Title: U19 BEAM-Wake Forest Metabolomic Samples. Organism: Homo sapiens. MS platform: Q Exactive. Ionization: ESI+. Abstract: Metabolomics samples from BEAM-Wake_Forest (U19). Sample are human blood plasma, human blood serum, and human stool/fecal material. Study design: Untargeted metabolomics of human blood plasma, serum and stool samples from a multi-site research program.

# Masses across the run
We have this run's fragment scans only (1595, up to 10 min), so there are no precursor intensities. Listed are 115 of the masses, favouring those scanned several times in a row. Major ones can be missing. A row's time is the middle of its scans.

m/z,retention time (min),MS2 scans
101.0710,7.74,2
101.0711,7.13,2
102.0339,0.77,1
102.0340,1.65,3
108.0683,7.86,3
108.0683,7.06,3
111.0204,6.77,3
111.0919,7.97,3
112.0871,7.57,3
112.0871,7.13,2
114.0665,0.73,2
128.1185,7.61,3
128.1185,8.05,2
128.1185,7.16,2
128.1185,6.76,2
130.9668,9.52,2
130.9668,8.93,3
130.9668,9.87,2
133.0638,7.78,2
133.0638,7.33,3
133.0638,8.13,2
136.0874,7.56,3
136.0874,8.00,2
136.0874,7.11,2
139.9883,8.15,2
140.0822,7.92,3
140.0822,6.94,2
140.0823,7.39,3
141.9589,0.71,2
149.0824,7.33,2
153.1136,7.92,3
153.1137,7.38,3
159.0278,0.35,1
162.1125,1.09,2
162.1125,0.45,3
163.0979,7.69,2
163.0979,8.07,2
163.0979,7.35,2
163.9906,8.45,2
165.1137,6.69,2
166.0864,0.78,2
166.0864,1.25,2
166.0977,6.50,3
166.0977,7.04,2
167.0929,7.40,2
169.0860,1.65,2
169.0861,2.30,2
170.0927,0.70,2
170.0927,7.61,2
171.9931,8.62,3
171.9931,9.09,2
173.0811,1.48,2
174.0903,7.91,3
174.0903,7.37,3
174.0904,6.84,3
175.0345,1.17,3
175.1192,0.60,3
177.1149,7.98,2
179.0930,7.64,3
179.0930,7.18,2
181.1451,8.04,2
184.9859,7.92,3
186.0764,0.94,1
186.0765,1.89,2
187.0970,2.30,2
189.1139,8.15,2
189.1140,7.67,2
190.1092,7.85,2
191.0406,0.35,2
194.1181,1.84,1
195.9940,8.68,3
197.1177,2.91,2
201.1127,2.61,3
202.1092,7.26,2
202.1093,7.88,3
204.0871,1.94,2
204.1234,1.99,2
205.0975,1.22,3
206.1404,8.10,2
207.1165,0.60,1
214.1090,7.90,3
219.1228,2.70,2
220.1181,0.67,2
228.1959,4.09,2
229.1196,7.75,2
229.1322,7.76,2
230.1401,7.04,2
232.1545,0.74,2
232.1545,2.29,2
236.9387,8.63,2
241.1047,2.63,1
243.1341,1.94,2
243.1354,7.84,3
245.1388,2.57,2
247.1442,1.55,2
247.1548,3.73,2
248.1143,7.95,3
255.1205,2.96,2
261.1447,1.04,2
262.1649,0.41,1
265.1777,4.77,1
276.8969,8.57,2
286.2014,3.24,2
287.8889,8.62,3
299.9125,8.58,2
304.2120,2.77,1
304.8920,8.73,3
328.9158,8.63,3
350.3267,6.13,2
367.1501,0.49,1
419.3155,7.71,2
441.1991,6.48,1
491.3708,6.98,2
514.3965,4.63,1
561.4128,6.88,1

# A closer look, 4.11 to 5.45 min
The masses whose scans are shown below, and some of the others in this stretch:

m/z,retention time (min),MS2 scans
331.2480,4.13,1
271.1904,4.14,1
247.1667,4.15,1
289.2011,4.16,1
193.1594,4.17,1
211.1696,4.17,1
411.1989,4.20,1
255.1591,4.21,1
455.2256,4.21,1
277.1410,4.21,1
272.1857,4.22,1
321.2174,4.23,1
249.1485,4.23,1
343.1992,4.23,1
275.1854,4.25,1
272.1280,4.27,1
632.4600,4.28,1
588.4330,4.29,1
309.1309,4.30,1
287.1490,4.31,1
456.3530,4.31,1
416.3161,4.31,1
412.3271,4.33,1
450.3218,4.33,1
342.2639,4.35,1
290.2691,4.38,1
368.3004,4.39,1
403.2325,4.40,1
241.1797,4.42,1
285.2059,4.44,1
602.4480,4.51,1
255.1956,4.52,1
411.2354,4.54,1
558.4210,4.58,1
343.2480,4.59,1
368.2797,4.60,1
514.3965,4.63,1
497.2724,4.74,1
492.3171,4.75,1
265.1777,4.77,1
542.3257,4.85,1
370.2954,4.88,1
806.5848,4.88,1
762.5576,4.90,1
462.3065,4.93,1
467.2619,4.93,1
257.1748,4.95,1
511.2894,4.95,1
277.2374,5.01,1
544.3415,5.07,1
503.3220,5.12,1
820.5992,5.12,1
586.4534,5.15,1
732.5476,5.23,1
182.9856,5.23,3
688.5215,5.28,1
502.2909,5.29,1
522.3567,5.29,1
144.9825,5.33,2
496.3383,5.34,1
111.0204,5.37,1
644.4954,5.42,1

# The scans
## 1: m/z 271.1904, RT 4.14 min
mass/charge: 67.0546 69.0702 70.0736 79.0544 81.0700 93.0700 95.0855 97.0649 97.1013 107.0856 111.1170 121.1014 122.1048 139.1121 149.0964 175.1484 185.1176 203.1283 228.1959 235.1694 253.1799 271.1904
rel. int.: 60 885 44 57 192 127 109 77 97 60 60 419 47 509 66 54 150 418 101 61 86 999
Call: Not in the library, but it fragments like 10-Methoxy-10-oxodecanoic acid (COC(=O)CCCCCCCCC(=O)O) offset by +54.0470 = +C4H6. Formula C15H26O4, [M+H]+. The scaffold is a hypothesis.
Peak assignments:
  67.0546: C5H7+
  69.0702: C5H9+
  79.0544: C6H7+
  81.0700: C6H9+
  93.0700: C7H9+
  95.0855: C7H11+
  97.0649: C6H9O+
  97.1013: C7H13+
  107.0856: C8H11+
  111.1170: C8H15+
  121.1014: C9H13+
  139.1121: C9H15O+
  149.0964: C10H13O+
  175.1484: C13H19+
  185.1176: C10H17O3+ (loss of C5H10O)
  203.1283: C10H19O4+ (loss of C5H8)
  271.1904: C15H27O4+ (precursor)

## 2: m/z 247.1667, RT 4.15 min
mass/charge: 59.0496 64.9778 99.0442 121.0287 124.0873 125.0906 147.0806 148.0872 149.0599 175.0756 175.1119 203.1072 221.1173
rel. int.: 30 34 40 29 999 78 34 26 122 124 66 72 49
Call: Composition C12H19N6+; not identified further. Confidence 0.96.
Peak assignments:
  124.0873: C6H10N3+

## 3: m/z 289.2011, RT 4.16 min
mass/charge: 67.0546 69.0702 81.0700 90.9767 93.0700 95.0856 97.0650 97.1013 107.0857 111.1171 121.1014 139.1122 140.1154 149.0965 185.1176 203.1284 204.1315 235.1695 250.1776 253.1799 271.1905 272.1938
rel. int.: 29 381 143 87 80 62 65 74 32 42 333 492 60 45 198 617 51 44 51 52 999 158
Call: Tentatively neopentyl glycol sebacate, CC(C)(CO)COC(=O)CCCCCCCCC(=O)O (C15H28O5, [M+H]+). Confidence 0.50.
Peak assignments:
  69.0702: C5H9+
  81.0700: C6H9+
  93.0700: C7H9+
  95.0856: C7H11+
  97.0650: C6H9O+
  97.1013: C7H13+
  111.1171: C8H15+
  121.1014: C9H13+
  139.1122: C9H15O+
  149.0965: C10H13O+
  185.1176: C10H17O3+
  203.1284: C10H19O4+ (loss of C5H10O)
  235.1695: C15H23O2+ (loss of 3 H2O)
  253.1799: C15H25O3+ (loss of 2 H2O)
  271.1905: C15H27O4+ (loss of H2O)
Ranked candidates for C15H28O5 [M+H]+:
  neopentyl glycol sebacate, CC(C)(CO)COC(=O)CCCCCCCCC(=O)O, p=0.50
  10-(5-hydroxypentoxy)-10-oxodecanoic acid, O=C(O)CCCCCCCCC(=O)OCCCCCO, p=0.04
  10-(4-hydroxypentoxy)-10-oxodecanoic acid, CC(O)CCCOC(=O)CCCCCCCCC(=O)O, p=0.04
  other, p=0.42

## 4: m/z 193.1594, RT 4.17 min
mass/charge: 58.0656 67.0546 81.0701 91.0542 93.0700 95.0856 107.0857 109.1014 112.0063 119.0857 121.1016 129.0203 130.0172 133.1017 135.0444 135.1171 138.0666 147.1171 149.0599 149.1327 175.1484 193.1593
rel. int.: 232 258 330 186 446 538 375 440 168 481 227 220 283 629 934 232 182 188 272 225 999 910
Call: Composition C13H21O+; not identified further. May be an in-source fragment. Confidence 1.00.
Peak assignments:
  67.0546: C5H7+
  81.0701: C6H9+
  91.0542: C7H7+
  93.0700: C7H9+
  95.0856: C7H11+ (loss of C6H10O)
  107.0857: C8H11+ (loss of C5H10O)
  109.1014: C8H13+ (loss of C5H8O)
  119.0857: C9H11+ (loss of C4H10O)
  121.1016: C9H13+ (loss of C4H8O)
  133.1017: C10H13+ (loss of C3H8O)
  135.1171: C10H15+ (loss of C3H6O)
  147.1171: C11H15+ (loss of C2H6O)
  149.1327: C11H17+ (loss of C2H4O)
  175.1484: C13H19+ (loss of H2O)
  193.1593: C13H21O+ (precursor)

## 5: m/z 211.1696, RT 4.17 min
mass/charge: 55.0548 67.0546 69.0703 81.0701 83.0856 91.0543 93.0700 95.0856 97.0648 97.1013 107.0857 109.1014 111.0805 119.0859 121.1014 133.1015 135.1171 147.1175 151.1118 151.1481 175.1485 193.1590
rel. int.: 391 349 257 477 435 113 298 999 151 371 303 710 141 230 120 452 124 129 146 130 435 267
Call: Composition C13H23O2+; not identified further. Confidence 1.00.
Peak assignments:
  55.0548: C4H7+
  67.0546: C5H7+
  69.0703: C5H9+
  81.0701: C6H9+
  83.0856: C6H11+
  91.0543: C7H7+
  93.0700: C7H9+
  95.0856: C7H11+
  97.0648: C6H9O+
  97.1013: C7H13+
  107.0857: C8H11+
  109.1014: C8H13+
  111.0805: C7H11O+
  121.1014: C9H13+ (loss of C4H10O2)
  133.1015: C10H13+
  135.1171: C10H15+ (loss of C3H8O2)
  147.1175: C11H15+
  151.1118: C10H15O+ (loss of C3H8O)
  151.1481: C11H19+ (loss of C2H4O2)
  175.1485: C13H19+ (loss of 2 H2O)
  193.1590: C13H21O+ (loss of H2O)

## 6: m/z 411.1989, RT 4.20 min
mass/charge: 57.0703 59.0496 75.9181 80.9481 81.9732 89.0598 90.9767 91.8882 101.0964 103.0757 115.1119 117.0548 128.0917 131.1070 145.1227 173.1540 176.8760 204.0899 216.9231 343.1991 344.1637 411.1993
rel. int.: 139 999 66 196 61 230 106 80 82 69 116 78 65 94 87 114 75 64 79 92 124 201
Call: Ion C19H32NaO8+, likely [M+Na]+ of C19H32O8; structure open. This ion alone may not settle the call. Confidence 0.91.
Peak assignments:
  57.0703: C4H9+
  59.0496: C3H7O+
  89.0598: C4H9O2+
  101.0964: C6H13O+
  103.0757: C5H11O2+
  115.1119: C7H15O+
  117.0548: C5H9O3+
  131.1070: C7H15O2+
  145.1227: C8H17O2+
  173.1540: C10H21O2+
  411.1993: C19H32NaO8+ (precursor)

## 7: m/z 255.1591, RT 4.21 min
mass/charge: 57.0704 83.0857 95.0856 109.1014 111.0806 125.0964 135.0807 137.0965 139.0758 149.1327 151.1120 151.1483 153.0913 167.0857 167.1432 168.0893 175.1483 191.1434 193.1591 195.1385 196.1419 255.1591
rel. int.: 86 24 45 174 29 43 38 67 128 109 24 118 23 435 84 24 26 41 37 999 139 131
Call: Composition C14H23O4+; not identified further. Confidence 0.97.
Peak assignments:
  57.0704: C4H9+
  95.0856: C7H11+
  109.1014: C8H13+
  125.0964: C8H13O+
  137.0965: C9H13O+
  139.0758: C8H11O2+
  149.1327: C11H17+
  151.1483: C11H19+
  167.0857: C13H11+
  167.1432: C11H19O+ (loss of C3H4O3)
  191.1434: C13H19O+ (loss of CH2O2 + H2O)
  195.1385: C12H19O2+ (loss of C2H4O2)
  255.1591: C14H23O4+ (precursor)

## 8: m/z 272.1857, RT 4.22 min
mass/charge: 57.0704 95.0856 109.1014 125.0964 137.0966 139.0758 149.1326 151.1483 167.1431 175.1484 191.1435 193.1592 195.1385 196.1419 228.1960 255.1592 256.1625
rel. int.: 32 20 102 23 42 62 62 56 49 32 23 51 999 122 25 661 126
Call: Composition C14H26NO4+; not identified further. Confidence 1.00.
Peak assignments:
  109.1014: C8H13+
  137.0966: C9H13O+
  139.0758: C8H11O2+
  149.1326: C11H17+
  151.1483: C11H19+
  167.1431: C11H19O+
  193.1592: C13H21O+ (loss of CH5NO3)
  195.1385: C12H19O2+ (loss of C2H7NO2)
  255.1592: C14H23O4+ (loss of NH3)

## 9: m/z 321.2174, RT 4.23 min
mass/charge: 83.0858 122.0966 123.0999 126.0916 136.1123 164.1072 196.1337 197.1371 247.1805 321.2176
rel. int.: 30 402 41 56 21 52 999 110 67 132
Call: Ion C18H29N2O3+, likely [M+H]+ of C18H28N2O3; structure open. Confidence 0.86.
Peak assignments:
  122.0966: C8H12N+
  126.0916: C7H12NO+
  164.1072: C10H14NO+
  196.1337: C11H18NO2+
  247.1805: C15H23N2O+ (loss of C3H6O2)
  321.2176: C18H29N2O3+ (precursor)

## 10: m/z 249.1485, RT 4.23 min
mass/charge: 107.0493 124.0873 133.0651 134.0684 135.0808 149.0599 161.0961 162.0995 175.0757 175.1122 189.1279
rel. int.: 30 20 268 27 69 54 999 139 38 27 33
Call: Composition C15H21O3+; not identified further. Confidence 1.00.
Peak assignments:
  133.0651: C9H9O+
  135.0808: C9H11O+
  149.0599: C9H9O2+
  161.0961: C11H13O+ (loss of C4H8O2)

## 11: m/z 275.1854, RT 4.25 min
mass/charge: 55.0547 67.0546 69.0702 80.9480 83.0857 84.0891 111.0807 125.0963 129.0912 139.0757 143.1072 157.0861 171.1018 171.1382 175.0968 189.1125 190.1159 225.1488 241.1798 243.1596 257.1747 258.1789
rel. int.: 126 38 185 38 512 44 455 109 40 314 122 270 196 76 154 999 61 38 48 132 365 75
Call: Ion C14H27O5+, likely [M+H]+ of C14H26O5; structure open. Confidence 1.00.
Peak assignments:
  55.0547: C4H7+
  69.0702: C5H9+
  83.0857: C6H11+
  111.0807: C7H11O+
  125.0963: C8H13O+
  129.0912: C7H13O2+
  139.0757: C8H11O2+
  143.1072: C8H15O2+
  157.0861: C8H13O3+
  171.1018: C9H15O3+
  171.1382: C10H19O2+
  175.0968: C8H15O4+
  189.1125: C9H17O4+ (loss of C5H10O)
  243.1596: C13H23O4+ (loss of CH4O)
  257.1747: C14H25O4+ (loss of H2O)
Ranked candidates for C14H26O5 [M+H]+:
  neopentyl glycol azelate, CC(C)(CO)COC(=O)CCCCCCCC(=O)O, p=0.08
  COC(=O)CCCCCCC(=O)OCC(C)(C)CO (in silico), p=0.05
  other, p=0.87

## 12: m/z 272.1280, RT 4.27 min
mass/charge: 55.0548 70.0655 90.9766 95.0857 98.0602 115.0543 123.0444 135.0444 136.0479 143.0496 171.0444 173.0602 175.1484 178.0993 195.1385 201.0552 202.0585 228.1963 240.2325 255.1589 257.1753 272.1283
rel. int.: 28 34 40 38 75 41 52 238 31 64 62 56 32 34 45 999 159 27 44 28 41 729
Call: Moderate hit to Piperyline, O=C(C=CC=Cc1ccc2c(c1)OCO2)N1CCCC1; C16H17NO3 as [M+H]+. The formula is firmer than the structure. Class: Benzodioxoles.
Peak assignments:
  98.0602: C5H8NO+
  115.0543: C9H7+
  135.0444: C8H7O2+
  143.0496: C10H7O+
  171.0444: C11H7O2+
  173.0602: C11H9O2+ (loss of C5H9NO)
  201.0552: C12H9O3+ (loss of C4H9N)
  272.1283: C16H18NO3+ (precursor)

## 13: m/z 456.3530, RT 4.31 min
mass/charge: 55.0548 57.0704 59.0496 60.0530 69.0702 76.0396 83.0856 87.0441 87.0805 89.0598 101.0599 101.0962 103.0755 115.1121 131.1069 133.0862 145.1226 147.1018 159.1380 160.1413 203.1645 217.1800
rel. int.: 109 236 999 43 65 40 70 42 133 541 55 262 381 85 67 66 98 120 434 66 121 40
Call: Ion C22H50NO8+, likely [M+NH4]+ of C22H46O8; structure open. Confidence 0.97. Class: Organooxygen compounds.
Peak assignments:
  55.0548: C4H7+
  57.0704: C4H9+
  59.0496: C3H7O+
  69.0702: C5H9+
  83.0856: C6H11+
  87.0441: C4H7O2+
  87.0805: C5H11O+
  89.0598: C4H9O2+
  101.0599: C5H9O2+
  101.0962: C6H13O+
  103.0755: C5H11O2+
  115.1121: C7H15O+
  131.1069: C7H15O2+
  133.0862: C6H13O3+
  145.1226: C8H17O2+
  147.1018: C7H15O3+
  159.1380: C9H19O2+
  203.1645: C11H23O3+

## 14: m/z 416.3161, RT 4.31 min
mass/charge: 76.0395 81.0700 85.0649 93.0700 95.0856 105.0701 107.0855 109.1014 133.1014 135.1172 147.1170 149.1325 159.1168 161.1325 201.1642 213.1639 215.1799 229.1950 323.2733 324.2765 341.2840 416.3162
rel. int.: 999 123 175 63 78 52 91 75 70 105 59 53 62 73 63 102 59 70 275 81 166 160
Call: Composition C26H42NO3+; not identified further. Confidence 1.00. Class: Steroids and steroid derivatives.
Peak assignments:
  76.0395: C2H6NO2+
  81.0700: C6H9+
  85.0649: C5H9O+
  93.0700: C7H9+
  95.0856: C7H11+
  105.0701: C8H9+
  107.0855: C8H11+
  109.1014: C8H13+
  133.1014: C10H13+
  135.1172: C10H15+
  147.1170: C11H15+
  149.1325: C11H17+
  159.1168: C12H15+
  161.1325: C12H17+
  201.1642: C15H21+
  213.1639: C16H21+
  215.1799: C16H23+
  229.1950: C17H25+
  323.2733: C24H35+ (loss of C2H7NO3)
  341.2840: C24H37O+ (loss of C2H5NO2)
  416.3162: C26H42NO3+ (precursor)

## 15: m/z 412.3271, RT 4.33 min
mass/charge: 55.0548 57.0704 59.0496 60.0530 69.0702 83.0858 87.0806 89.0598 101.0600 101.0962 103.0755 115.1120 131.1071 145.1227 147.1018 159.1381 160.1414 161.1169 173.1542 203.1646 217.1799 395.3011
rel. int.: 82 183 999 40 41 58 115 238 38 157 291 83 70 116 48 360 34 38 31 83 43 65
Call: Ion C20H46NO7+, likely [M+NH4]+ of C20H42O7; structure open. Confidence 0.97. Class: Organooxygen compounds.
Peak assignments:
  55.0548: C4H7+
  57.0704: C4H9+
  59.0496: C3H7O+
  69.0702: C5H9+
  83.0858: C6H11+
  87.0806: C5H11O+
  89.0598: C4H9O2+
  101.0962: C6H13O+
  103.0755: C5H11O2+
  115.1120: C7H15O+
  131.1071: C7H15O2+
  145.1227: C8H17O2+
  147.1018: C7H15O3+
  159.1381: C9H19O2+
  203.1646: C11H23O3+
  217.1799: C12H25O3+
  395.3011: C20H43O7+ (loss of NH3)

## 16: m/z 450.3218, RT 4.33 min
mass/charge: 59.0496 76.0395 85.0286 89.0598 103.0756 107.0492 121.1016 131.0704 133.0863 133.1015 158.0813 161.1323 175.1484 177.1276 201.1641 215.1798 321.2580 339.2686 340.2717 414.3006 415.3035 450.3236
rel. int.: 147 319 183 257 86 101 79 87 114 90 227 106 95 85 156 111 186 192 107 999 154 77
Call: Glycoursodeoxycholic acid, CC(CCC(=O)NCC(=O)O)C1CCC2C3C(O)CC4CC(O)CCC4(C)C3CCC12C or a close isomer (C26H43NO5, [M+H]+). Confidence 0.91. Class: Steroids and steroid derivatives.
Peak assignments:
  59.0496: C3H7O+
  76.0395: C2H6NO2+
  85.0286: C4H5O2+
  103.0756: C5H11O2+
  107.0492: C7H7O+
  121.1016: C9H13+
  131.0704: C6H11O3+
  133.1015: C10H13+
  158.0813: C7H12NO3+
  161.1323: C12H17+
  175.1484: C13H19+
  177.1276: C12H17O+
  201.1641: C15H21+
  215.1798: C16H23+
  321.2580: C24H33+
  339.2686: C24H35O+
  414.3006: C26H40NO3+ (loss of 2 H2O)
  450.3236: C26H44NO5+ (precursor)
Ranked candidates for C26H43NO5 [M+H]+:
  Glycoursodeoxycholic acid, CC(CCC(=O)NCC(=O)O)C1CCC2C3C(O)CC4CC(O)CCC4(C)C3CCC12C, p=0.36
  glycodeoxycholic acid, CC(CCC(=O)NCC(=O)O)C1CCC2C3CCC4CC(O)CCC4(C)C3CC(O)C12C, p=0.06
  Glycohyodeoxycholic acid, CC(CCC(=O)NCC(=O)O)C1CCC2C3CC(O)C4CC(O)CCC4(C)C3CCC12C, p=0.05
  other, p=0.53

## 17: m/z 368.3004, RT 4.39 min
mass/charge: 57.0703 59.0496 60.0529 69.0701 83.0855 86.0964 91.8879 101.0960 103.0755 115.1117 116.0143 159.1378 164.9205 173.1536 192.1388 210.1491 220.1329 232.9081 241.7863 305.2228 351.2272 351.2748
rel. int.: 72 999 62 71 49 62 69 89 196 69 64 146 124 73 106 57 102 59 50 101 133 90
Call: Ion C18H42NO6+, likely [M+NH4]+ of C18H38O6; structure open. Confidence 0.91.
Peak assignments:
  57.0703: C4H9+
  59.0496: C3H7O+
  69.0701: C5H9+
  83.0855: C6H11+
  101.0960: C6H13O+
  103.0755: C5H11O2+
  115.1117: C7H15O+
  159.1378: C9H19O2+
  173.1536: C10H21O2+
  192.1388: C12H18NO+
  351.2748: C18H39O6+ (loss of NH3)

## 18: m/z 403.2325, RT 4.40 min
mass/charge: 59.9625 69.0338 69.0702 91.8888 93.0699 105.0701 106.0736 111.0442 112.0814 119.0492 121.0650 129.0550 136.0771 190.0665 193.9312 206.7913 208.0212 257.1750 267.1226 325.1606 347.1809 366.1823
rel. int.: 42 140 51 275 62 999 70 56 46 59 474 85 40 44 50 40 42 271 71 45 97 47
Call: Ion C20H35O8+, likely [M+H]+ of C20H34O8; structure open. This scan alone may not settle the call. Confidence 0.92.
Peak assignments:
  69.0338: C4H5O+
  69.0702: C5H9+
  93.0699: C7H9+
  105.0701: C8H9+
  111.0442: C6H7O2+
  119.0492: C8H7O+
  121.0650: C8H9O+
  129.0550: C6H9O3+
  257.1750: C14H25O4+
Ranked candidates for C20H34O8 [M+H]+:
  CC(C)(COC(=O)CCCCCCCC(=O)O)COC(=O)CCCCC(=O)O (in silico), p=0.17
  other, p=0.83

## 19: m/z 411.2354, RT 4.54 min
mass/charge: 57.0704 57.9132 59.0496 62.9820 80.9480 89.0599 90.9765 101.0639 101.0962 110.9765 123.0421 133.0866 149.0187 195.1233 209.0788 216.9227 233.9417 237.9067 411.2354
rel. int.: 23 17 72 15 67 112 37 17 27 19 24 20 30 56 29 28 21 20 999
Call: Composition C20H36NaO7+; not identified further. This ion alone may not settle the call. Confidence 0.93.
Peak assignments:
  57.0704: C4H9+
  59.0496: C3H7O+
  89.0599: C4H9O2+
  101.0962: C6H13O+
  123.0421: C5H8NaO2+
  133.0866: C6H13O3+
  195.1233: C8H19O5+
  209.0788: C9H14NaO4+
  411.2354: C20H36NaO7+ (precursor)

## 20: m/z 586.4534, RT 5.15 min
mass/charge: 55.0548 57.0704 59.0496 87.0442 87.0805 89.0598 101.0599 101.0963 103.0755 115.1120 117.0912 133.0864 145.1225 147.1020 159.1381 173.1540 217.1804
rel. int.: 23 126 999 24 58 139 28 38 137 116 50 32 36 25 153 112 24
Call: Ion C29H64NO10+, likely [M+NH4]+ of C29H60O10; structure open. Confidence 0.90. Class: Organooxygen compounds.
Peak assignments:
  57.0704: C4H9+
  59.0496: C3H7O+
  87.0805: C5H11O+
  89.0598: C4H9O2+
  103.0755: C5H11O2+
  115.1120: C7H15O+
  117.0912: C6H13O2+
  159.1381: C9H19O2+
  173.1540: C10H21O2+

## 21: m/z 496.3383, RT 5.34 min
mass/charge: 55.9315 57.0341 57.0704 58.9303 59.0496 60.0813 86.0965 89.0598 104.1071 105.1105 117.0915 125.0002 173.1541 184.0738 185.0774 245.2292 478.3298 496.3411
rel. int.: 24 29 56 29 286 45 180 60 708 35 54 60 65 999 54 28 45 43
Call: Composition C24H51NO7P+; not identified further. Confidence 1.00. Class: Glycerophospholipids.
Peak assignments:
  57.0704: C4H9+
  59.0496: C3H7O+
  60.0813: C3H10N+
  86.0965: C5H12N+
  104.1071: C5H14NO+
  117.0915: C6H13O2+
  125.0002: C2H6O4P+
  173.1541: C10H21O2+
  184.0738: C5H15NO4P+
  478.3298: C24H49NO6P+ (loss of H2O)
  496.3411: C24H51NO7P+ (precursor)

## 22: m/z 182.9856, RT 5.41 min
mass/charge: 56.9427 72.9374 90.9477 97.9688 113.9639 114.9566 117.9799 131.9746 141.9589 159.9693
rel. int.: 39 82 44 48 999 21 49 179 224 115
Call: Reads as inorganic or metal-containing ion. Confidence 0.80.

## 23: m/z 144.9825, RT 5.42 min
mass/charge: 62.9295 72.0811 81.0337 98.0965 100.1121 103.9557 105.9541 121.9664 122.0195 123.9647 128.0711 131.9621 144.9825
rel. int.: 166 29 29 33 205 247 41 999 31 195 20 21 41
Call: Reads as inorganic or metal-containing ion. Confidence 0.80.

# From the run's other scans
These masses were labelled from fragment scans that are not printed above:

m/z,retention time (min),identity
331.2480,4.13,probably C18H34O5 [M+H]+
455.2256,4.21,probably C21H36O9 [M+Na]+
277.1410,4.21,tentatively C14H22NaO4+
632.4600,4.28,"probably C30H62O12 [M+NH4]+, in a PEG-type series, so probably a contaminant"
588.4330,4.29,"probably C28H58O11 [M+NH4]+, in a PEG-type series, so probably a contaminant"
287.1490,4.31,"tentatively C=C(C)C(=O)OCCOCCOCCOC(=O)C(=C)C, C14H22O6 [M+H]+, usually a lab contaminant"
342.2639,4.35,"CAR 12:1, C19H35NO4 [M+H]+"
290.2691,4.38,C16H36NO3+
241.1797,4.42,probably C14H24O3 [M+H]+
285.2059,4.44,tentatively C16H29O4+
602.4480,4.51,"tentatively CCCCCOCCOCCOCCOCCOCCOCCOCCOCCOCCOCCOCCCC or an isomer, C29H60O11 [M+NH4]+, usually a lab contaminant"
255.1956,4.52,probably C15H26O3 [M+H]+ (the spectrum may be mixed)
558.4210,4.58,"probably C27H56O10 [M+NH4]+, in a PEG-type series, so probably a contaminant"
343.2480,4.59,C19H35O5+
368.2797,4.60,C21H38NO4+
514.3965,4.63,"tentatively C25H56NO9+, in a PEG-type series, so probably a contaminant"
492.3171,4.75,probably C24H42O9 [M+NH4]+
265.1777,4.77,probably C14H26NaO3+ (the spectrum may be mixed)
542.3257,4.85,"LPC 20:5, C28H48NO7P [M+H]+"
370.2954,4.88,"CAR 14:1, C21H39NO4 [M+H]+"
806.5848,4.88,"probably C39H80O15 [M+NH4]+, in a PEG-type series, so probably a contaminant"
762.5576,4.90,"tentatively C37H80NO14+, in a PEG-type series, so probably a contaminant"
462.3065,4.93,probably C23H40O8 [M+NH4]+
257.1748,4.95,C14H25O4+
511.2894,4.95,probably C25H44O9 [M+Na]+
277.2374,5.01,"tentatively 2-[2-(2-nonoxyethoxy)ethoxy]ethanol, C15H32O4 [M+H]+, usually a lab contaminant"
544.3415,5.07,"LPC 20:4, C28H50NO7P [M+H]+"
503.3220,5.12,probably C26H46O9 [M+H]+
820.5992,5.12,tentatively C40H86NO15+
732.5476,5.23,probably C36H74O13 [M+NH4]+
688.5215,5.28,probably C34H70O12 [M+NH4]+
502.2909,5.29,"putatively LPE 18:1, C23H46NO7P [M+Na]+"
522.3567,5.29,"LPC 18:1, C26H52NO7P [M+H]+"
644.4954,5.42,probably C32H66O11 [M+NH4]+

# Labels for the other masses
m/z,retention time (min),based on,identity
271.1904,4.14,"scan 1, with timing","probably [M+H-H2O]+ of the molecule that gives 289.2011 (tentatively neopentyl glycol sebacate), usually a lab contaminant"
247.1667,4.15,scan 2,C12H19N6+
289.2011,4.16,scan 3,"tentatively neopentyl glycol sebacate, C15H28O5 [M+H]+, usually a lab contaminant"
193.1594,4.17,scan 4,C13H21O+
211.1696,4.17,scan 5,C13H23O2+
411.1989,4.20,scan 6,probably C19H32O8 [M+Na]+
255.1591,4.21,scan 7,C14H23O4+
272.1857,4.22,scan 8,C14H26NO4+
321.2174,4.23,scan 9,probably C18H28N2O3 [M+H]+
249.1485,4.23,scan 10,C15H21O3+
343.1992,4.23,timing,probably [M+Na]+ of the molecule that gives 321.2174 (C18H28N2O3)
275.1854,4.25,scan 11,probably C14H26O5 [M+H]+
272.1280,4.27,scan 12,"tentatively Piperyline or an isomer, C16H17NO3 [M+H]+"
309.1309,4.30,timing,"probably [M+Na]+ of the molecule that gives 287.1490 (tentatively C=C(C)C(=O)OCCOCCOCCOC(=O)C(=C)C), usually a lab contaminant"
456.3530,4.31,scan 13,"probably C22H46O8 [M+NH4]+, in a PEG-type series, so probably a contaminant"
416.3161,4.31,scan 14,C26H42NO3+
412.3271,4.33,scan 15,"probably C20H42O7 [M+NH4]+, in a PEG-type series, so probably a contaminant"
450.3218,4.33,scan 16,"Glycoursodeoxycholic acid or an isomer, C26H43NO5 [M+H]+"
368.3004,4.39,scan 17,"probably C18H38O6 [M+NH4]+, in a PEG-type series, so probably a contaminant"
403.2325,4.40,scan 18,probably C20H34O8 [M+H]+
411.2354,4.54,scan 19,probably C20H36NaO7+
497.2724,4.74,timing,probably [M+Na]+ of the molecule that gives 492.3171 (C24H42O9)
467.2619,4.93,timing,probably [M+Na]+ of the molecule that gives 462.3065 (C23H40O8)
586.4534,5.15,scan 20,"probably C29H60O10 [M+NH4]+, in a PEG-type series, so probably a contaminant"
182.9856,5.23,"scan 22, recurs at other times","probably an inorganic or metal-containing ion (perhaps background, or a peak's tail)"
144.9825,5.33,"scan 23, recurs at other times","probably an inorganic or metal-containing ion (perhaps background, or a peak's tail)"
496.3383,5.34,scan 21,C24H51NO7P+
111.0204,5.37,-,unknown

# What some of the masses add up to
- At 4.16 min, 2 masses probably come from one molecule, tentatively neopentyl glycol sebacate (C15H28O5), usually a lab contaminant: 289.2011 [M+H]+ and 271.1904 [M+H-H2O]+.
- At 4.23 min, 2 masses probably come from one molecule, C18H28N2O3: 321.2174 [M+H]+ and 343.1992 [M+Na]+.
- At 4.31 min, 2 masses probably come from one molecule, tentatively C=C(C)C(=O)OCCOCCOCCOC(=O)C(=C)C (C14H22O6), usually a lab contaminant: 287.1490 [M+H]+ and 309.1309 [M+Na]+.
- At 4.75 min, 2 masses probably come from one molecule, C24H42O9: 492.3171 [M+NH4]+ and 497.2724 [M+Na]+.
- At 4.93 min, 2 masses probably come from one molecule, C23H40O8: 462.3065 [M+NH4]+ and 467.2619 [M+Na]+.